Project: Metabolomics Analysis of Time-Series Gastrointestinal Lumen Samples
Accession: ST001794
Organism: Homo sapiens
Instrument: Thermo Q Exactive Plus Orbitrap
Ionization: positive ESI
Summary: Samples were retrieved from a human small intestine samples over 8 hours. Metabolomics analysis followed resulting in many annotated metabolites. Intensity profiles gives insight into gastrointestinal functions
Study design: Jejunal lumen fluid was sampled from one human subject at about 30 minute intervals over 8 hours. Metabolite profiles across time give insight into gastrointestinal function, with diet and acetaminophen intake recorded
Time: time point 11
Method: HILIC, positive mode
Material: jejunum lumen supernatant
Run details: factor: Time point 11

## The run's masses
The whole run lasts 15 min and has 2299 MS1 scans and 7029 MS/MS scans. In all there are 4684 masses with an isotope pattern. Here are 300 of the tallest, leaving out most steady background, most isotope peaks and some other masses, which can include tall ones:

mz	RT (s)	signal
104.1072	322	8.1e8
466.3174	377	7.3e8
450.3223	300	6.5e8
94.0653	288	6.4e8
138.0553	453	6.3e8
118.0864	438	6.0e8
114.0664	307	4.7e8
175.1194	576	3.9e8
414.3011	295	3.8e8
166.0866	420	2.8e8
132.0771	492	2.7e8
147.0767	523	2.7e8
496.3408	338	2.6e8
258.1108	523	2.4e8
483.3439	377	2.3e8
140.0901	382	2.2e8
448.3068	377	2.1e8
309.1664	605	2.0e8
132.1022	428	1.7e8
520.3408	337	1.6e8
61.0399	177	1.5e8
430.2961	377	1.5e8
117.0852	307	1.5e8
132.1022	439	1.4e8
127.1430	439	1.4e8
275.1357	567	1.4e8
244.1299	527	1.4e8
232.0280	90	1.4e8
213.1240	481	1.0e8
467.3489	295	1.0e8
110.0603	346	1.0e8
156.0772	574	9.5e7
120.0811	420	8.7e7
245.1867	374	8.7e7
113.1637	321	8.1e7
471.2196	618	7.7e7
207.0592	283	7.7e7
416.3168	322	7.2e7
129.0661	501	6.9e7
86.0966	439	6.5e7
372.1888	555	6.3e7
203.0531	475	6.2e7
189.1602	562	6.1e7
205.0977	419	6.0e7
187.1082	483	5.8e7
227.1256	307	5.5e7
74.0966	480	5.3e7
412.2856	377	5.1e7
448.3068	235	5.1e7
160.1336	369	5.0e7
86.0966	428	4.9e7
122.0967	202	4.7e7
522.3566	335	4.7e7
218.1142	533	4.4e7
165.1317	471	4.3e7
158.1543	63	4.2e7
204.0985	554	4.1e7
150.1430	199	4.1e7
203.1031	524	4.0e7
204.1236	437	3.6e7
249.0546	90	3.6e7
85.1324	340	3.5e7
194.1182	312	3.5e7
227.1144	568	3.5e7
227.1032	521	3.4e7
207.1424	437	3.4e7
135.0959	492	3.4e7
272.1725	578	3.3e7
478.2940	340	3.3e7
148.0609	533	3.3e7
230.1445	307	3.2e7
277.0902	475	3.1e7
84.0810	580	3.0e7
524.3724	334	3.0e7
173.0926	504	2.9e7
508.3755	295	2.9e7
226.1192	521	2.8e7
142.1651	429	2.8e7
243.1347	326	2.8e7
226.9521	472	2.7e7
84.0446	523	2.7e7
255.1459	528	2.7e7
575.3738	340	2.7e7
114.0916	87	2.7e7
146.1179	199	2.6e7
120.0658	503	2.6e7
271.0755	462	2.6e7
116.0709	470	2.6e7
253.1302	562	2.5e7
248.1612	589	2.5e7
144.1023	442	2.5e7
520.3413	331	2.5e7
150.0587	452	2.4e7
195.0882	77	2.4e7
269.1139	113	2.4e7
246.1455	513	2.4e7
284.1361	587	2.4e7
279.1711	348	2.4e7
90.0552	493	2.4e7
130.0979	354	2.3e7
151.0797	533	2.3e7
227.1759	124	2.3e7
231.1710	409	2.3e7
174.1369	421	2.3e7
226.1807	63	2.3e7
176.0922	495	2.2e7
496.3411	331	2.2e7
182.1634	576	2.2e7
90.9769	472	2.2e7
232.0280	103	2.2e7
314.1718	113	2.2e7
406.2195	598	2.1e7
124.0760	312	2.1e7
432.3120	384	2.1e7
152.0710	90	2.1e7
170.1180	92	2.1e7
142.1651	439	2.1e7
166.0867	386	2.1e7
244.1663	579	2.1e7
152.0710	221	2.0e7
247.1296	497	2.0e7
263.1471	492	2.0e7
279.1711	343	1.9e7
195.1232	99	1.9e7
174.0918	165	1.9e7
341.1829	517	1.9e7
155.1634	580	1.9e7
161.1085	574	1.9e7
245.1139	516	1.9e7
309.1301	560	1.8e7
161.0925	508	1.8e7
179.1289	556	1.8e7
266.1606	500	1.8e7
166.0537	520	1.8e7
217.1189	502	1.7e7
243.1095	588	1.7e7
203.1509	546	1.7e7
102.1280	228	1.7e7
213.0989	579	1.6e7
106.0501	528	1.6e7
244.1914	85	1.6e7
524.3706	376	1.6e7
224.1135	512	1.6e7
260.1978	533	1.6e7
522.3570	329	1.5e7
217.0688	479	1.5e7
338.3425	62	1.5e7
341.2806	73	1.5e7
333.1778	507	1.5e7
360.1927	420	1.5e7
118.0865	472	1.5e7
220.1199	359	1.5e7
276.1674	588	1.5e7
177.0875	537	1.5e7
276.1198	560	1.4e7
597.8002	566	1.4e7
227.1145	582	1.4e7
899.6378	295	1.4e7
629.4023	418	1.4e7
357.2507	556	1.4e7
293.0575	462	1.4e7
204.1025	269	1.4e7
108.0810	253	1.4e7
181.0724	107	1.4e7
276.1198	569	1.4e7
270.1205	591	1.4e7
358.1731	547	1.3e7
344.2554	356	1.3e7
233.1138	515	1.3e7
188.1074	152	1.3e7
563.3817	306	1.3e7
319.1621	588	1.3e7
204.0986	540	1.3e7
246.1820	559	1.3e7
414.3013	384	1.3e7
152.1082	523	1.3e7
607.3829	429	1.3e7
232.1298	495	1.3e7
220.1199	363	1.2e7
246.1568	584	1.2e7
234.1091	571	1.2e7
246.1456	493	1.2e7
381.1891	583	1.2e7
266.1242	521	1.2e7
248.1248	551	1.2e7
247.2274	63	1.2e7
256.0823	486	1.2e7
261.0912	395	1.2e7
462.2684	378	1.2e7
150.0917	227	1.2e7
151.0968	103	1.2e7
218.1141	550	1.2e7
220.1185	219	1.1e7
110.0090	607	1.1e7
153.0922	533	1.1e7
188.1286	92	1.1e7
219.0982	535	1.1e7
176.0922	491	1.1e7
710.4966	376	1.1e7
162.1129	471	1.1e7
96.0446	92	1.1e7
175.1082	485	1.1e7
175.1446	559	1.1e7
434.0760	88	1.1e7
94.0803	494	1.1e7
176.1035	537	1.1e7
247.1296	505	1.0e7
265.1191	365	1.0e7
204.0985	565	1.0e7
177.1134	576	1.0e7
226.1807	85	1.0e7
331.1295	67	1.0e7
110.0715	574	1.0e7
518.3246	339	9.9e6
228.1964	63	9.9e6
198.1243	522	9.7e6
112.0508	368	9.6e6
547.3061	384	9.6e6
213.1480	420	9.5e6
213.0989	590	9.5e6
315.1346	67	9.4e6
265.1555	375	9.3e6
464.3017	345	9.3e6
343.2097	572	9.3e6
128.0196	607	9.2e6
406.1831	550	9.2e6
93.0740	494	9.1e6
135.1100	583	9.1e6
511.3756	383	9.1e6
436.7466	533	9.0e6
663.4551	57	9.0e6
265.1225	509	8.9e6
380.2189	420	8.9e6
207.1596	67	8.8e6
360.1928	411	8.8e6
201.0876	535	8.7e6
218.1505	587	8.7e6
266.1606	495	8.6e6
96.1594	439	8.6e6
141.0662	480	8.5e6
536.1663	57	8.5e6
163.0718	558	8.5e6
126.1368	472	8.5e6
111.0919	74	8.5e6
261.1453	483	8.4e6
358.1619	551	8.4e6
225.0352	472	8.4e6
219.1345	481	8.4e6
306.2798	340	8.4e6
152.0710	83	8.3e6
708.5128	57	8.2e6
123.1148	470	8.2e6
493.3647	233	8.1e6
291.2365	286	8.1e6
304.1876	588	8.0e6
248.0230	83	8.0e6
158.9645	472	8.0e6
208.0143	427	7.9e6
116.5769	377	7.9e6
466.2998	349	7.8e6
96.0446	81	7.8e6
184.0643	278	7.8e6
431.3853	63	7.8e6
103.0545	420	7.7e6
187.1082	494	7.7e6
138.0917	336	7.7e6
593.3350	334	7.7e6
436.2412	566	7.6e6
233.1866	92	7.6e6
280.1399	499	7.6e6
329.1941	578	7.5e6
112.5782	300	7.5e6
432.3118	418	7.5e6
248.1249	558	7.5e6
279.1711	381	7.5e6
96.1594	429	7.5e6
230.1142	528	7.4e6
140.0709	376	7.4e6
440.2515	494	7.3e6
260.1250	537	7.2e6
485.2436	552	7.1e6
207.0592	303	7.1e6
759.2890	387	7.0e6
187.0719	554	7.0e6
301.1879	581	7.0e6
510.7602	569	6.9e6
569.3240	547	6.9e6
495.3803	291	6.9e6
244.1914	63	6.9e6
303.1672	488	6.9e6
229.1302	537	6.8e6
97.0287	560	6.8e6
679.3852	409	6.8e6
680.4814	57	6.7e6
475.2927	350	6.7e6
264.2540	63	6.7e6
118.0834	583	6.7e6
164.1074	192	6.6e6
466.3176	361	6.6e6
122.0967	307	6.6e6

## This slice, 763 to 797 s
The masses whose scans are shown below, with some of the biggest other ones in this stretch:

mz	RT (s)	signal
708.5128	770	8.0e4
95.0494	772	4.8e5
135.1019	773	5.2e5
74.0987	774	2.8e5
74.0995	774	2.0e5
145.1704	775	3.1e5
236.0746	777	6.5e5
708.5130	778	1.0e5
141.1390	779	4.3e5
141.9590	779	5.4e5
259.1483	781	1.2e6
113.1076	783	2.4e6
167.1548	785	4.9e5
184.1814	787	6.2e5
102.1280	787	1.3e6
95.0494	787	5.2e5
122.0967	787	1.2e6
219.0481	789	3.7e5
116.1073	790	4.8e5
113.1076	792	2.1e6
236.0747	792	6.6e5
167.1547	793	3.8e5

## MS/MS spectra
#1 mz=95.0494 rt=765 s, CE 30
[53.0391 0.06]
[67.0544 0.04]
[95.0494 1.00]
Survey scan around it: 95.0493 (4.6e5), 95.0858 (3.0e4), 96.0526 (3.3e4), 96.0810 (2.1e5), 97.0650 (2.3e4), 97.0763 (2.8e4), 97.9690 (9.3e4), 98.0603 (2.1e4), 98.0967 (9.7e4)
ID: Likely formula C6H6O ([M+H]+, ion C6H7O+).
Structure candidates for C6H6O [M+H]+, most likely first:
0.41 Phenol, Oc1ccccc1
0.04 bicyclo[2.2.0]hex-5-en-2-one, O=C1CC2C=CC12
0.55 other
Assigned peaks:
53.0391 C4H5+ loss of C2H2O
67.0544 C5H7+ loss of CO
95.0494 C6H7O+ precursor

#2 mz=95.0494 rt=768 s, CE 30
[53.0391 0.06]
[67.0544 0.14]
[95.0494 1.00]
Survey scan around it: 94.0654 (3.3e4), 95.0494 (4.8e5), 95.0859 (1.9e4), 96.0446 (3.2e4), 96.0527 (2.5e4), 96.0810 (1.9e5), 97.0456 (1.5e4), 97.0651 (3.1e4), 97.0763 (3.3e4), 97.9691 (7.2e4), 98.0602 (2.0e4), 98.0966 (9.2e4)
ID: Likely formula C6H6O ([M+H]+, ion C6H7O+).
Structure candidates for C6H6O [M+H]+, most likely first:
0.41 Phenol, Oc1ccccc1
0.04 bicyclo[2.2.0]hex-5-en-2-one, O=C1CC2C=CC12
0.55 other
Assigned peaks:
53.0391 C4H5+ loss of C2H2O
67.0544 C5H7+ loss of CO
95.0494 C6H7O+ precursor

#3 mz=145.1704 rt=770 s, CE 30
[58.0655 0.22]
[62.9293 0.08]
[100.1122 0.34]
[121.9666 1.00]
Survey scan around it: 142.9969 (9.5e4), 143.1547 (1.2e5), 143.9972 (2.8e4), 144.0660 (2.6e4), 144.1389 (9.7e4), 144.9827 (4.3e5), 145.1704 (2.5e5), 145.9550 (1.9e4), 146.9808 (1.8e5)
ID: Best ion formula, uncertain: C8H21N2+. Much of the strong signal is not assigned to this ion. The spectrum may be mixed.

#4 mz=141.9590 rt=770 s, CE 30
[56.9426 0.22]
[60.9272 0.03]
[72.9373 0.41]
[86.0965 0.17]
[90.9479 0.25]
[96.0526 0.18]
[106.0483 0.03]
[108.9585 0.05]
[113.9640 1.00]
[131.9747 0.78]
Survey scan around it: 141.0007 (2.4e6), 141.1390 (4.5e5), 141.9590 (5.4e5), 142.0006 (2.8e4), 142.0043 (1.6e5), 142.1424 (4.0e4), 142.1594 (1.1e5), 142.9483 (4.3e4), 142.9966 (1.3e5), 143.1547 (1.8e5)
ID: Likely inorganic or metal-containing ion.

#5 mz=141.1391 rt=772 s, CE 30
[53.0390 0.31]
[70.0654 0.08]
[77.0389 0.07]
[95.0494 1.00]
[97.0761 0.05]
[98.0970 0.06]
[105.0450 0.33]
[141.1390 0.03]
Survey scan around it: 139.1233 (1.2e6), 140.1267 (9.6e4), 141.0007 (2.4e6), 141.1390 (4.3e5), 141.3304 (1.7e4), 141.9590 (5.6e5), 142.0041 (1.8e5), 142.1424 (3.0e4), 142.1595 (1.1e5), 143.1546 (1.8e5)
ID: Likely formula C8H16N2 ([M+H]+, ion C8H17N2+). Much of the strong signal is not assigned to this ion. The spectrum may be mixed.

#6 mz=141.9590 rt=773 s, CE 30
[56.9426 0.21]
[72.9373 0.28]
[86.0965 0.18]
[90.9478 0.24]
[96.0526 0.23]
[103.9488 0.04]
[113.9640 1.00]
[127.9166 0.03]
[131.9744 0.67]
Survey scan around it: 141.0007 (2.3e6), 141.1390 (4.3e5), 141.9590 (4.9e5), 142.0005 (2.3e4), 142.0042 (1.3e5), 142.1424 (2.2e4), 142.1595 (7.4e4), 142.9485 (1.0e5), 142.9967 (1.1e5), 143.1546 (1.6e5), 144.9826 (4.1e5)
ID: Likely inorganic or metal-containing ion.

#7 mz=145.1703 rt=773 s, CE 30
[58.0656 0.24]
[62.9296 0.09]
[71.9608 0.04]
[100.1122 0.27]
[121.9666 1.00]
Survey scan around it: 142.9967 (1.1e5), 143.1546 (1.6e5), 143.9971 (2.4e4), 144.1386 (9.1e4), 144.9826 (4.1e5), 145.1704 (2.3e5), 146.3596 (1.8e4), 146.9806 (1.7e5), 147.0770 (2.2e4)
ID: Best ion formula, uncertain: C8H21N2+. Much of the strong signal is not assigned to this ion. The spectrum may be mixed.

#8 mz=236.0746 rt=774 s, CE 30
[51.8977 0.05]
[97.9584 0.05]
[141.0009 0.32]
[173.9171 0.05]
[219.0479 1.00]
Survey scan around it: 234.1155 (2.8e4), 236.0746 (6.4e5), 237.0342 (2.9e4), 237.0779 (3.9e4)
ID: Best ion formula, uncertain: C12H14NO2S+.
Assigned peaks:
141.0009 C6H5O2S+ loss of C6H9N
219.0479 C12H11O2S+ loss of NH3

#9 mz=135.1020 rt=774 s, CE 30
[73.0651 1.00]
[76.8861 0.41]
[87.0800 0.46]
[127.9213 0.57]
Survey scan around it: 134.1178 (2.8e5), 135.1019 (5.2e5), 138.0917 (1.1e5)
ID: Likely formula C6H14O3 ([M+H]+, ion C6H15O3+). Class: Organooxygen compounds.
Structure candidates for C6H14O3 [M+H]+, most likely first:
0.33 2-(2-Ethoxyethoxy)ethanol, CCOCCOCCO
0.04 1-methoxybutoxymethanol, CCCC(OC)OCO
0.63 other
Assigned peaks:
73.0651 C4H9O+ loss of C2H6O2
87.0800 C5H11O+ loss of CH4O2

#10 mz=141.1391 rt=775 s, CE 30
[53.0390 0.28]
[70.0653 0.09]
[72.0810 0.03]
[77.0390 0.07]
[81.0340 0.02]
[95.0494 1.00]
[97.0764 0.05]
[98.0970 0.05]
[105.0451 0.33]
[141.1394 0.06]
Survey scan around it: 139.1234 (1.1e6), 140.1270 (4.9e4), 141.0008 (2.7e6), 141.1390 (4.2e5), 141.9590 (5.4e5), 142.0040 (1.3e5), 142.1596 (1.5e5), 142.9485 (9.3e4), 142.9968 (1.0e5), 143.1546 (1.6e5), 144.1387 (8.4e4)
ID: Likely formula C8H16N2 ([M+H]+, ion C8H17N2+). Much of the strong signal is not assigned to this ion. The spectrum may be mixed.

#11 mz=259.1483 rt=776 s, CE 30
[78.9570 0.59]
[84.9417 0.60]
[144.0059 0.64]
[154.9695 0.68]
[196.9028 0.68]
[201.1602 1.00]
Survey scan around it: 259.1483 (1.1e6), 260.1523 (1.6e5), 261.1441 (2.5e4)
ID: Likely inorganic or metal-containing ion. This scan alone may not settle the call.

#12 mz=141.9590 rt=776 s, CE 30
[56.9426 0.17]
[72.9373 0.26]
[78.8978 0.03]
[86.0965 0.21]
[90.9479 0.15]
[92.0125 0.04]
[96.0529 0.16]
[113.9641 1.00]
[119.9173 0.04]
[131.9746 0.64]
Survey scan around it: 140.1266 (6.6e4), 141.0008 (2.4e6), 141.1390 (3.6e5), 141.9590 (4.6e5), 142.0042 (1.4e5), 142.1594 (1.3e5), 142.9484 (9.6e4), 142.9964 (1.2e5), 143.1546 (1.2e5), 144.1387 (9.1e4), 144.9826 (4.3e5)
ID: Likely inorganic or metal-containing ion.

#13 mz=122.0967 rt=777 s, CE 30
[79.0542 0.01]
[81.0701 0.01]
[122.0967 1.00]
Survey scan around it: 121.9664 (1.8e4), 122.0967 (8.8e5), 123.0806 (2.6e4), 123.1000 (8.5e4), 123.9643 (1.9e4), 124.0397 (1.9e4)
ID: Ion formula C8H12N+; adduct and structure open. This scan alone may not settle the call.
Assigned peaks:
79.0542 C6H7+ loss of C2H5N
81.0701 C6H9+ loss of C2H3N
122.0967 C8H12N+ precursor

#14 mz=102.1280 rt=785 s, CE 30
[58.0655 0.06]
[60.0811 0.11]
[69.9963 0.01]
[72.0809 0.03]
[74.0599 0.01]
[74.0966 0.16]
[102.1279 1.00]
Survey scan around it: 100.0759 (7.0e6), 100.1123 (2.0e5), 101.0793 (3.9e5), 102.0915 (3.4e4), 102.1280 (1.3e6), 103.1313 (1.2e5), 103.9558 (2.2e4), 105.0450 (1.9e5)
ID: Ion formula C6H16N+; adduct and structure open. Class: Organonitrogen compounds.
Assigned peaks:
58.0655 C3H8N+ loss of C3H8
60.0811 C3H10N+ loss of C3H6
72.0809 C4H10N+ loss of C2H6
74.0966 C4H12N+ loss of C2H4
102.1279 C6H16N+ precursor

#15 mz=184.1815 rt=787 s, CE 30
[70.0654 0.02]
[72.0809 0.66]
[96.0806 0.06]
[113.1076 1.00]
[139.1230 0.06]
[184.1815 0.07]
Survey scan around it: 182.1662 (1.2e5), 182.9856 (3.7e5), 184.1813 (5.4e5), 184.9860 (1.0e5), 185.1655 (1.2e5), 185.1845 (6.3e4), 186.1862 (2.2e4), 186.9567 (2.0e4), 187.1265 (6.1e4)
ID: Ion formula C10H22N3+; adduct and structure open.
Assigned peaks:
72.0809 C4H10N+ loss of C6H12N2
96.0806 C6H10N+ loss of C4H12N2
113.1076 C6H13N2+ loss of C4H9N
139.1230 C8H15N2+ loss of C2H7N
184.1815 C10H22N3+ precursor

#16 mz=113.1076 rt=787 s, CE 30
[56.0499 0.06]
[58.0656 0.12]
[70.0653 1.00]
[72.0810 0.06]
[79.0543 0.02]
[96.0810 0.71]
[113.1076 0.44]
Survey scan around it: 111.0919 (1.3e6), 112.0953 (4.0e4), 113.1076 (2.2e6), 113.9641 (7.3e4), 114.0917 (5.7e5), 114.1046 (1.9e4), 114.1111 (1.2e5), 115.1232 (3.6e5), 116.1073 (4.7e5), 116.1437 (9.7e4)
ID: Ion formula C6H13N2+; adduct and structure open.
Assigned peaks:
56.0499 C3H6N+ loss of C3H7N
58.0656 C3H8N+ loss of C3H5N
70.0653 C4H8N+ loss of C2H5N
72.0810 C4H10N+ loss of C2H3N
96.0810 C6H10N+ loss of NH3
113.1076 C6H13N2+ precursor

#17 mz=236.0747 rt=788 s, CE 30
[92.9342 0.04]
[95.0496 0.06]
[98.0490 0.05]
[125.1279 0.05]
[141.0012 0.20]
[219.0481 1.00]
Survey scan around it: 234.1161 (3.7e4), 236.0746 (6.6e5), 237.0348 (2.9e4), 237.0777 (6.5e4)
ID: C12H10O2S, seen as [M+NH4]+; assigned to Diphenylsulfone, O=S(=O)(c1ccccc1)c1ccccc1. Class: Benzene and substituted derivatives.
Structure candidates for C12H10O2S [M+NH4]+, most likely first:
0.95 Diphenylsulfone, O=S(=O)(c1ccccc1)c1ccccc1
0.05 other
Assigned peaks:
95.0496 C6H7O+ loss of C6H7NOS
141.0012 C6H5O2S+ loss of C6H9N
219.0481 C12H11O2S+ loss of NH3

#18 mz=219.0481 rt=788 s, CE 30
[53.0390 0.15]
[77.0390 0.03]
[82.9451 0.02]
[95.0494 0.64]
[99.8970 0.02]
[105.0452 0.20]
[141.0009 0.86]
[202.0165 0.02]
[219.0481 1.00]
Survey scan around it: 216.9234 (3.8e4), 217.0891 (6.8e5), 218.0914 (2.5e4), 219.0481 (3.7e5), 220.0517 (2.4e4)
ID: Likely formula C12H10O2S ([M+H]+, ion C12H11O2S+). Class: Benzene and substituted derivatives.
Structure candidates for C12H10O2S [M+H]+, most likely first:
0.47 Diphenylsulfone, O=S(=O)(c1ccccc1)c1ccccc1
0.53 other
Assigned peaks:
53.0390 C4H5+ loss of C8H6O2S
95.0494 C6H7O+ loss of C6H4OS
141.0009 C6H5O2S+ loss of C6H6
219.0481 C12H11O2S+ precursor

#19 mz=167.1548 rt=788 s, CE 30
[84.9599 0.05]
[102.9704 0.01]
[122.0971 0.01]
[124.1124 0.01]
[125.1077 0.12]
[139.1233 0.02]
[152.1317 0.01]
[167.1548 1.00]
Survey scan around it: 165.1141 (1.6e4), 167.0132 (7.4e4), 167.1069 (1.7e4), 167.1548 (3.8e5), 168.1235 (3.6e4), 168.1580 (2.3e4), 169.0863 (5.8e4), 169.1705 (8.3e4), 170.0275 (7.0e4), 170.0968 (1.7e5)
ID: Ion formula C10H19N2+; adduct and structure open.
Assigned peaks:
122.0971 C8H12N+ loss of C2H7N
124.1124 C8H14N+ loss of C2H5N
125.1077 C7H13N2+ loss of C3H6
139.1233 C8H15N2+ loss of C2H4
167.1548 C10H19N2+ precursor

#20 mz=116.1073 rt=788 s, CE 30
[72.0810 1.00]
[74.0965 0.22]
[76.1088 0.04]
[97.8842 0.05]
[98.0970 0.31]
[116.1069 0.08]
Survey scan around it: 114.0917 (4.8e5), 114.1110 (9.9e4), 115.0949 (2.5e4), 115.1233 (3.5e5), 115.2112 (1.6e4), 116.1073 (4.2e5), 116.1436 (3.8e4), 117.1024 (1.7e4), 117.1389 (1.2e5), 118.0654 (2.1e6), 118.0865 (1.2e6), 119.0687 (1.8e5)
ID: Ion formula C6H14NO+; adduct and structure open.
Assigned peaks:
72.0810 C4H10N+ loss of C2H4O
74.0965 C4H12N+ loss of C2H2O
98.0970 C6H12N+ loss of H2O
116.1069 C6H14NO+ precursor

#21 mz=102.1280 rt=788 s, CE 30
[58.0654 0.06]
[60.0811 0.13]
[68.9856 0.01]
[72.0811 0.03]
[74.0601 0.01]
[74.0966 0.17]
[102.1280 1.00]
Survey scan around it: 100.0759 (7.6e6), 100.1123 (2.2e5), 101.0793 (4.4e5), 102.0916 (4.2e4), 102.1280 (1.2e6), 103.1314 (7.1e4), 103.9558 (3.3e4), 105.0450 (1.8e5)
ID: Ion formula C6H16N+; adduct and structure open. Class: Organonitrogen compounds.
Assigned peaks:
58.0654 C3H8N+ loss of C3H8
60.0811 C3H10N+ loss of C3H6
72.0811 C4H10N+ loss of C2H6
74.0966 C4H12N+ loss of C2H4
102.1280 C6H16N+ precursor

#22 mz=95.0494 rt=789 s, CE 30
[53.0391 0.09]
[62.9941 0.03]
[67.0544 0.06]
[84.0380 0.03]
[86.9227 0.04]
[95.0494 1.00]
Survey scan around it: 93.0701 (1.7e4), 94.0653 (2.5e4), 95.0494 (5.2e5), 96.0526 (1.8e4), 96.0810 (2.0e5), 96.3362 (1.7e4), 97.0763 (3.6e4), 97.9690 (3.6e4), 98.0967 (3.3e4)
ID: Ion formula C6H7O+; adduct and structure open.
Structure candidates for C6H6O [M+H]+, most likely first:
0.19 2-ethynylbut-3-enal, C#CC(C=C)C=O
0.04 2-methyltricyclo[1.1.0.02,4]butane-1-carbaldehyde, CC12C3C1C32C=O
0.03 2-methylpent-1-en-4-yn-1-one, C#CCC(C)=C=O
0.74 other
Assigned peaks:
53.0391 C4H5+ loss of C2H2O
67.0544 C5H7+ loss of CO
95.0494 C6H7O+ precursor

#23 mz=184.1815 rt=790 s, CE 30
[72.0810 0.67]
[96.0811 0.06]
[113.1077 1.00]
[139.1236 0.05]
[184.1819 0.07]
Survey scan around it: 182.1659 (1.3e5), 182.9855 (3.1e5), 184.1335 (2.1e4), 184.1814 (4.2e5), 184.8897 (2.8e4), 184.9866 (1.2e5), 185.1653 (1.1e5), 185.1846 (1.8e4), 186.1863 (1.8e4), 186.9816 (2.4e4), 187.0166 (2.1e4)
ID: Ion formula C10H22N3+; adduct and structure open.
Assigned peaks:
72.0810 C4H10N+ loss of C6H12N2
96.0811 C6H10N+ loss of C4H12N2
113.1077 C6H13N2+ loss of C4H9N
139.1236 C8H15N2+ loss of C2H7N
184.1819 C10H22N3+ precursor

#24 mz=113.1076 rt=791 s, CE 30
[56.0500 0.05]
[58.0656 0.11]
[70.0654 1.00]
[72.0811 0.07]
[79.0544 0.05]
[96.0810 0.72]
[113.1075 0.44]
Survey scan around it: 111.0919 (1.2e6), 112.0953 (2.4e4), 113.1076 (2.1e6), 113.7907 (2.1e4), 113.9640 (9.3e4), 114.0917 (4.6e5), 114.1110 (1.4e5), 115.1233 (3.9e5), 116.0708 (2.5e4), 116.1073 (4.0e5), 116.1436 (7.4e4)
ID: Ion formula C6H13N2+; adduct and structure open.
Assigned peaks:
56.0500 C3H6N+ loss of C3H7N
58.0656 C3H8N+ loss of C3H5N
70.0654 C4H8N+ loss of C2H5N
72.0811 C4H10N+ loss of C2H3N
96.0810 C6H10N+ loss of NH3
113.1075 C6H13N2+ precursor

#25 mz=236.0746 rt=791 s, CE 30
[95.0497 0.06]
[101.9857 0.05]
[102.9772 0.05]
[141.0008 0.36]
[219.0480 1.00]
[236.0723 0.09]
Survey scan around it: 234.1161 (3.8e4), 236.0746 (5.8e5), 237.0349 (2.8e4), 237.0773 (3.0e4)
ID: C12H10O2S, seen as [M+NH4]+; assigned to Diphenylsulfone, O=S(=O)(c1ccccc1)c1ccccc1. Class: Benzene and substituted derivatives.
Structure candidates for C12H10O2S [M+NH4]+, most likely first:
0.95 Diphenylsulfone, O=S(=O)(c1ccccc1)c1ccccc1
0.05 other
Assigned peaks:
95.0497 C6H7O+ loss of C6H7NOS
141.0008 C6H5O2S+ loss of C6H9N
219.0480 C12H11O2S+ loss of NH3
236.0723 C12H14NO2S+ precursor

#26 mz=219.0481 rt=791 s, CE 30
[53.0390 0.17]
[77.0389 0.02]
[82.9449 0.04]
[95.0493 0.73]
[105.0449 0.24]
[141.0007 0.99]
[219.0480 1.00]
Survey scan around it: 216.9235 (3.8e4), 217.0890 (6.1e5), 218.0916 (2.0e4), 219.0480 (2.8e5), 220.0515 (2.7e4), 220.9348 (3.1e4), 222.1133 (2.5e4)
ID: Likely formula C12H10O2S ([M+H]+, ion C12H11O2S+). Class: Benzene and substituted derivatives.
Structure candidates for C12H10O2S [M+H]+, most likely first:
0.47 Diphenylsulfone, O=S(=O)(c1ccccc1)c1ccccc1
0.53 other
Assigned peaks:
53.0390 C4H5+ loss of C8H6O2S
95.0493 C6H7O+ loss of C6H4OS
141.0007 C6H5O2S+ loss of C6H6
219.0480 C12H11O2S+ precursor

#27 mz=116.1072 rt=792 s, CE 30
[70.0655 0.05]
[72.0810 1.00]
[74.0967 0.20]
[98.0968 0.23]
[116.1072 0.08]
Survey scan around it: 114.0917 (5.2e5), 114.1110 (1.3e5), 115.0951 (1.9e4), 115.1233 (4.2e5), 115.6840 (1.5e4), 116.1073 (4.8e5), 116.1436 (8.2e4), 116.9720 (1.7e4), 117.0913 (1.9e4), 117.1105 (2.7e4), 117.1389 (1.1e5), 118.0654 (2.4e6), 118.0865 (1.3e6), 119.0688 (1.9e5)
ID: Ion formula C6H14NO+; adduct and structure open.
Assigned peaks:
70.0655 C4H8N+ loss of C2H6O
72.0810 C4H10N+ loss of C2H4O
74.0967 C4H12N+ loss of C2H2O
98.0968 C6H12N+ loss of H2O
116.1072 C6H14NO+ precursor

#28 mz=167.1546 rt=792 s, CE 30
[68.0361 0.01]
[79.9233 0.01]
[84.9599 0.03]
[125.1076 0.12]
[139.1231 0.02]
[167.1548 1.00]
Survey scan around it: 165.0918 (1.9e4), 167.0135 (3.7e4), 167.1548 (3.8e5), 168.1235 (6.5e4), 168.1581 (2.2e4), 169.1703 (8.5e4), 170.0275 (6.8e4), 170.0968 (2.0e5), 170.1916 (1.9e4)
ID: Ion formula C10H19N2+; adduct and structure open.
Assigned peaks:
125.1076 C7H13N2+ loss of C3H6
139.1231 C8H15N2+ loss of C2H4
167.1548 C10H19N2+ precursor

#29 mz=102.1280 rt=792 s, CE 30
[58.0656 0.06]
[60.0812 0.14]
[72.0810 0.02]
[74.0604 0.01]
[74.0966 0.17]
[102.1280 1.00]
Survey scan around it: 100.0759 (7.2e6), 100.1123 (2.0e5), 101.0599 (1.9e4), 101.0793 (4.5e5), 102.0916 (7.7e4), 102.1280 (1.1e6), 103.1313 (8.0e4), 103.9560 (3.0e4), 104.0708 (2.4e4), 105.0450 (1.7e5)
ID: Ion formula C6H16N+; adduct and structure open. Class: Organonitrogen compounds.
Assigned peaks:
58.0656 C3H8N+ loss of C3H8
60.0812 C3H10N+ loss of C3H6
72.0810 C4H10N+ loss of C2H6
74.0966 C4H12N+ loss of C2H4
102.1280 C6H16N+ precursor

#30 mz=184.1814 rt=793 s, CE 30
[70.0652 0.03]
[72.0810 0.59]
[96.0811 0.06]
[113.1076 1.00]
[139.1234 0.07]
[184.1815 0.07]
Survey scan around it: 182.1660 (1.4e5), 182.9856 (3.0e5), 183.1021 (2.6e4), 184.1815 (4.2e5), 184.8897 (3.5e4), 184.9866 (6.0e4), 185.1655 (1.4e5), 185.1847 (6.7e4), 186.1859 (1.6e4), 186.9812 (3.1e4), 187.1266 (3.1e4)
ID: Ion formula C10H22N3+; adduct and structure open.
Assigned peaks:
72.0810 C4H10N+ loss of C6H12N2
96.0811 C6H10N+ loss of C4H12N2
113.1076 C6H13N2+ loss of C4H9N
139.1234 C8H15N2+ loss of C2H7N
184.1815 C10H22N3+ precursor

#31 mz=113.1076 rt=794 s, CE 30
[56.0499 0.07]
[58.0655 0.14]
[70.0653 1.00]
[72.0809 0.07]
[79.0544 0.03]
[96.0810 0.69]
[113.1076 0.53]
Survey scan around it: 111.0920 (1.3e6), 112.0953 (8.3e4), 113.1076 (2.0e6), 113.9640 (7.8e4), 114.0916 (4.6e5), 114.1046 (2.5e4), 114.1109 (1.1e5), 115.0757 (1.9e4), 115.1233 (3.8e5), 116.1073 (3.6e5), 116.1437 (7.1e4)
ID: Ion formula C6H13N2+; adduct and structure open.
Assigned peaks:
56.0499 C3H6N+ loss of C3H7N
58.0655 C3H8N+ loss of C3H5N
70.0653 C4H8N+ loss of C2H5N
72.0809 C4H10N+ loss of C2H3N
96.0810 C6H10N+ loss of NH3
113.1076 C6H13N2+ precursor

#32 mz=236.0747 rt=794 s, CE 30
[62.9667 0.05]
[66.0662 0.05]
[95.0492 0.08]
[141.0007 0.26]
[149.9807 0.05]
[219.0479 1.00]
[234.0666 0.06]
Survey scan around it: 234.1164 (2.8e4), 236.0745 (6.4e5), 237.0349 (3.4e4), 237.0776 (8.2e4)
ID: C12H10O2S, seen as [M+NH4]+; assigned to Diphenylsulfone, O=S(=O)(c1ccccc1)c1ccccc1. Class: Benzene and substituted derivatives.
Structure candidates for C12H10O2S [M+NH4]+, most likely first:
0.95 Diphenylsulfone, O=S(=O)(c1ccccc1)c1ccccc1
0.05 other
Assigned peaks:
95.0492 C6H7O+ loss of C6H7NOS
141.0007 C6H5O2S+ loss of C6H9N
219.0479 C12H11O2S+ loss of NH3

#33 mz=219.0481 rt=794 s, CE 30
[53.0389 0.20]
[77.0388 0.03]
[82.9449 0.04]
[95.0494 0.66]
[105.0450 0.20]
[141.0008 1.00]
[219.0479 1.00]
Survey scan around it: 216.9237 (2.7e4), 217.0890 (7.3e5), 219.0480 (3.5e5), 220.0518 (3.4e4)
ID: Likely formula C12H10O2S ([M+H]+, ion C12H11O2S+). Class: Benzene and substituted derivatives.
Structure candidates for C12H10O2S [M+H]+, most likely first:
0.47 Diphenylsulfone, O=S(=O)(c1ccccc1)c1ccccc1
0.53 other
Assigned peaks:
53.0389 C4H5+ loss of C8H6O2S
95.0494 C6H7O+ loss of C6H4OS
141.0008 C6H5O2S+ loss of C6H6
219.0479 C12H11O2S+ precursor

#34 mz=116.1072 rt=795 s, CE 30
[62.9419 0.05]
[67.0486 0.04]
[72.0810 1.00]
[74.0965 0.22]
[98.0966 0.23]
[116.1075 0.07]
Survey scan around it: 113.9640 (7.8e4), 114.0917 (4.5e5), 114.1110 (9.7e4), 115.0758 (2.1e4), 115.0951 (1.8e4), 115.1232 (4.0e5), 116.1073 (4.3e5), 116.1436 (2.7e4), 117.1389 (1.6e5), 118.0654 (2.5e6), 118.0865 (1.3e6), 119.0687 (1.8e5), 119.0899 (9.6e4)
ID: Ion formula C6H14NO+; adduct and structure open.
Assigned peaks:
72.0810 C4H10N+ loss of C2H4O
74.0965 C4H12N+ loss of C2H2O
98.0966 C6H12N+ loss of H2O
116.1075 C6H14NO+ precursor

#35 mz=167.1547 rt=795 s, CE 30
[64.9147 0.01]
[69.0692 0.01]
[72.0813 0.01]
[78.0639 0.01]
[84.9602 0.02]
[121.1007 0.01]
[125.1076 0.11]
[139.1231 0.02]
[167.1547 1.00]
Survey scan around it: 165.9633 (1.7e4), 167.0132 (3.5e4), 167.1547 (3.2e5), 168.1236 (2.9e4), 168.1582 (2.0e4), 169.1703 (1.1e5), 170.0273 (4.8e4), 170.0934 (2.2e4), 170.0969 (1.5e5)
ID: Ion formula C10H19N2+; adduct and structure open.
Assigned peaks:
69.0692 C5H9+ loss of C5H10N2
72.0813 C4H10N+ loss of C6H9N
121.1007 C9H13+ loss of CH6N2
125.1076 C7H13N2+ loss of C3H6
139.1231 C8H15N2+ loss of C2H4
167.1547 C10H19N2+ precursor

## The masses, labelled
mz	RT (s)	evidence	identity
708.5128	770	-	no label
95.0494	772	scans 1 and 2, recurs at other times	probably C6H6O [M+H]+ (perhaps background, or a peak's tail)
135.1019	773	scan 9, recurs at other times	probably C6H14O3 [M+H]+ (perhaps background, or a peak's tail)
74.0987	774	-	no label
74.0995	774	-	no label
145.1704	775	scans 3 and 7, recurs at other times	tentatively C8H21N2+ (the spectrum may be mixed) (perhaps background, or a peak's tail)
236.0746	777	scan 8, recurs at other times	tentatively C12H14NO2S+ (perhaps background, or a peak's tail)
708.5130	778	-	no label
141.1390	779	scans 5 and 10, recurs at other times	probably C8H16N2 [M+H]+ (the spectrum may be mixed) (perhaps background, or a peak's tail)
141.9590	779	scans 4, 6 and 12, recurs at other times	probably an inorganic or metal-containing ion (perhaps background, or a peak's tail)
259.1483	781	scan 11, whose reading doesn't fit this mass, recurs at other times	no label (perhaps background, or a peak's tail)
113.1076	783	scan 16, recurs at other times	C6H13N2+ (perhaps background, or a peak's tail)
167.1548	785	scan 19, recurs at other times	C10H19N2+ (perhaps background, or a peak's tail)
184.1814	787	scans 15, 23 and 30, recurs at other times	C10H22N3+ (perhaps background, or a peak's tail)
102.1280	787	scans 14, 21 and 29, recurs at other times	C6H16N+ (perhaps background, or a peak's tail)
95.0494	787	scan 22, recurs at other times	C6H7O+ (perhaps background, or a peak's tail)
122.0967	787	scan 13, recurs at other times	probably C8H12N+ (perhaps background, or a peak's tail)
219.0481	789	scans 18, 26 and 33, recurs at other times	probably C12H10O2S [M+H]+ (perhaps background, or a peak's tail)
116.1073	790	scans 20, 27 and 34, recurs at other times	C6H14NO+ (perhaps background, or a peak's tail)
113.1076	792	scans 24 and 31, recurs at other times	C6H13N2+ (perhaps background, or a peak's tail)
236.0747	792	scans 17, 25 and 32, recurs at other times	Diphenylsulfone, C12H10O2S [M+NH4]+, usually a lab contaminant (perhaps background, or a peak's tail)
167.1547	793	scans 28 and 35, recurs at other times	C10H19N2+ (perhaps background, or a peak's tail)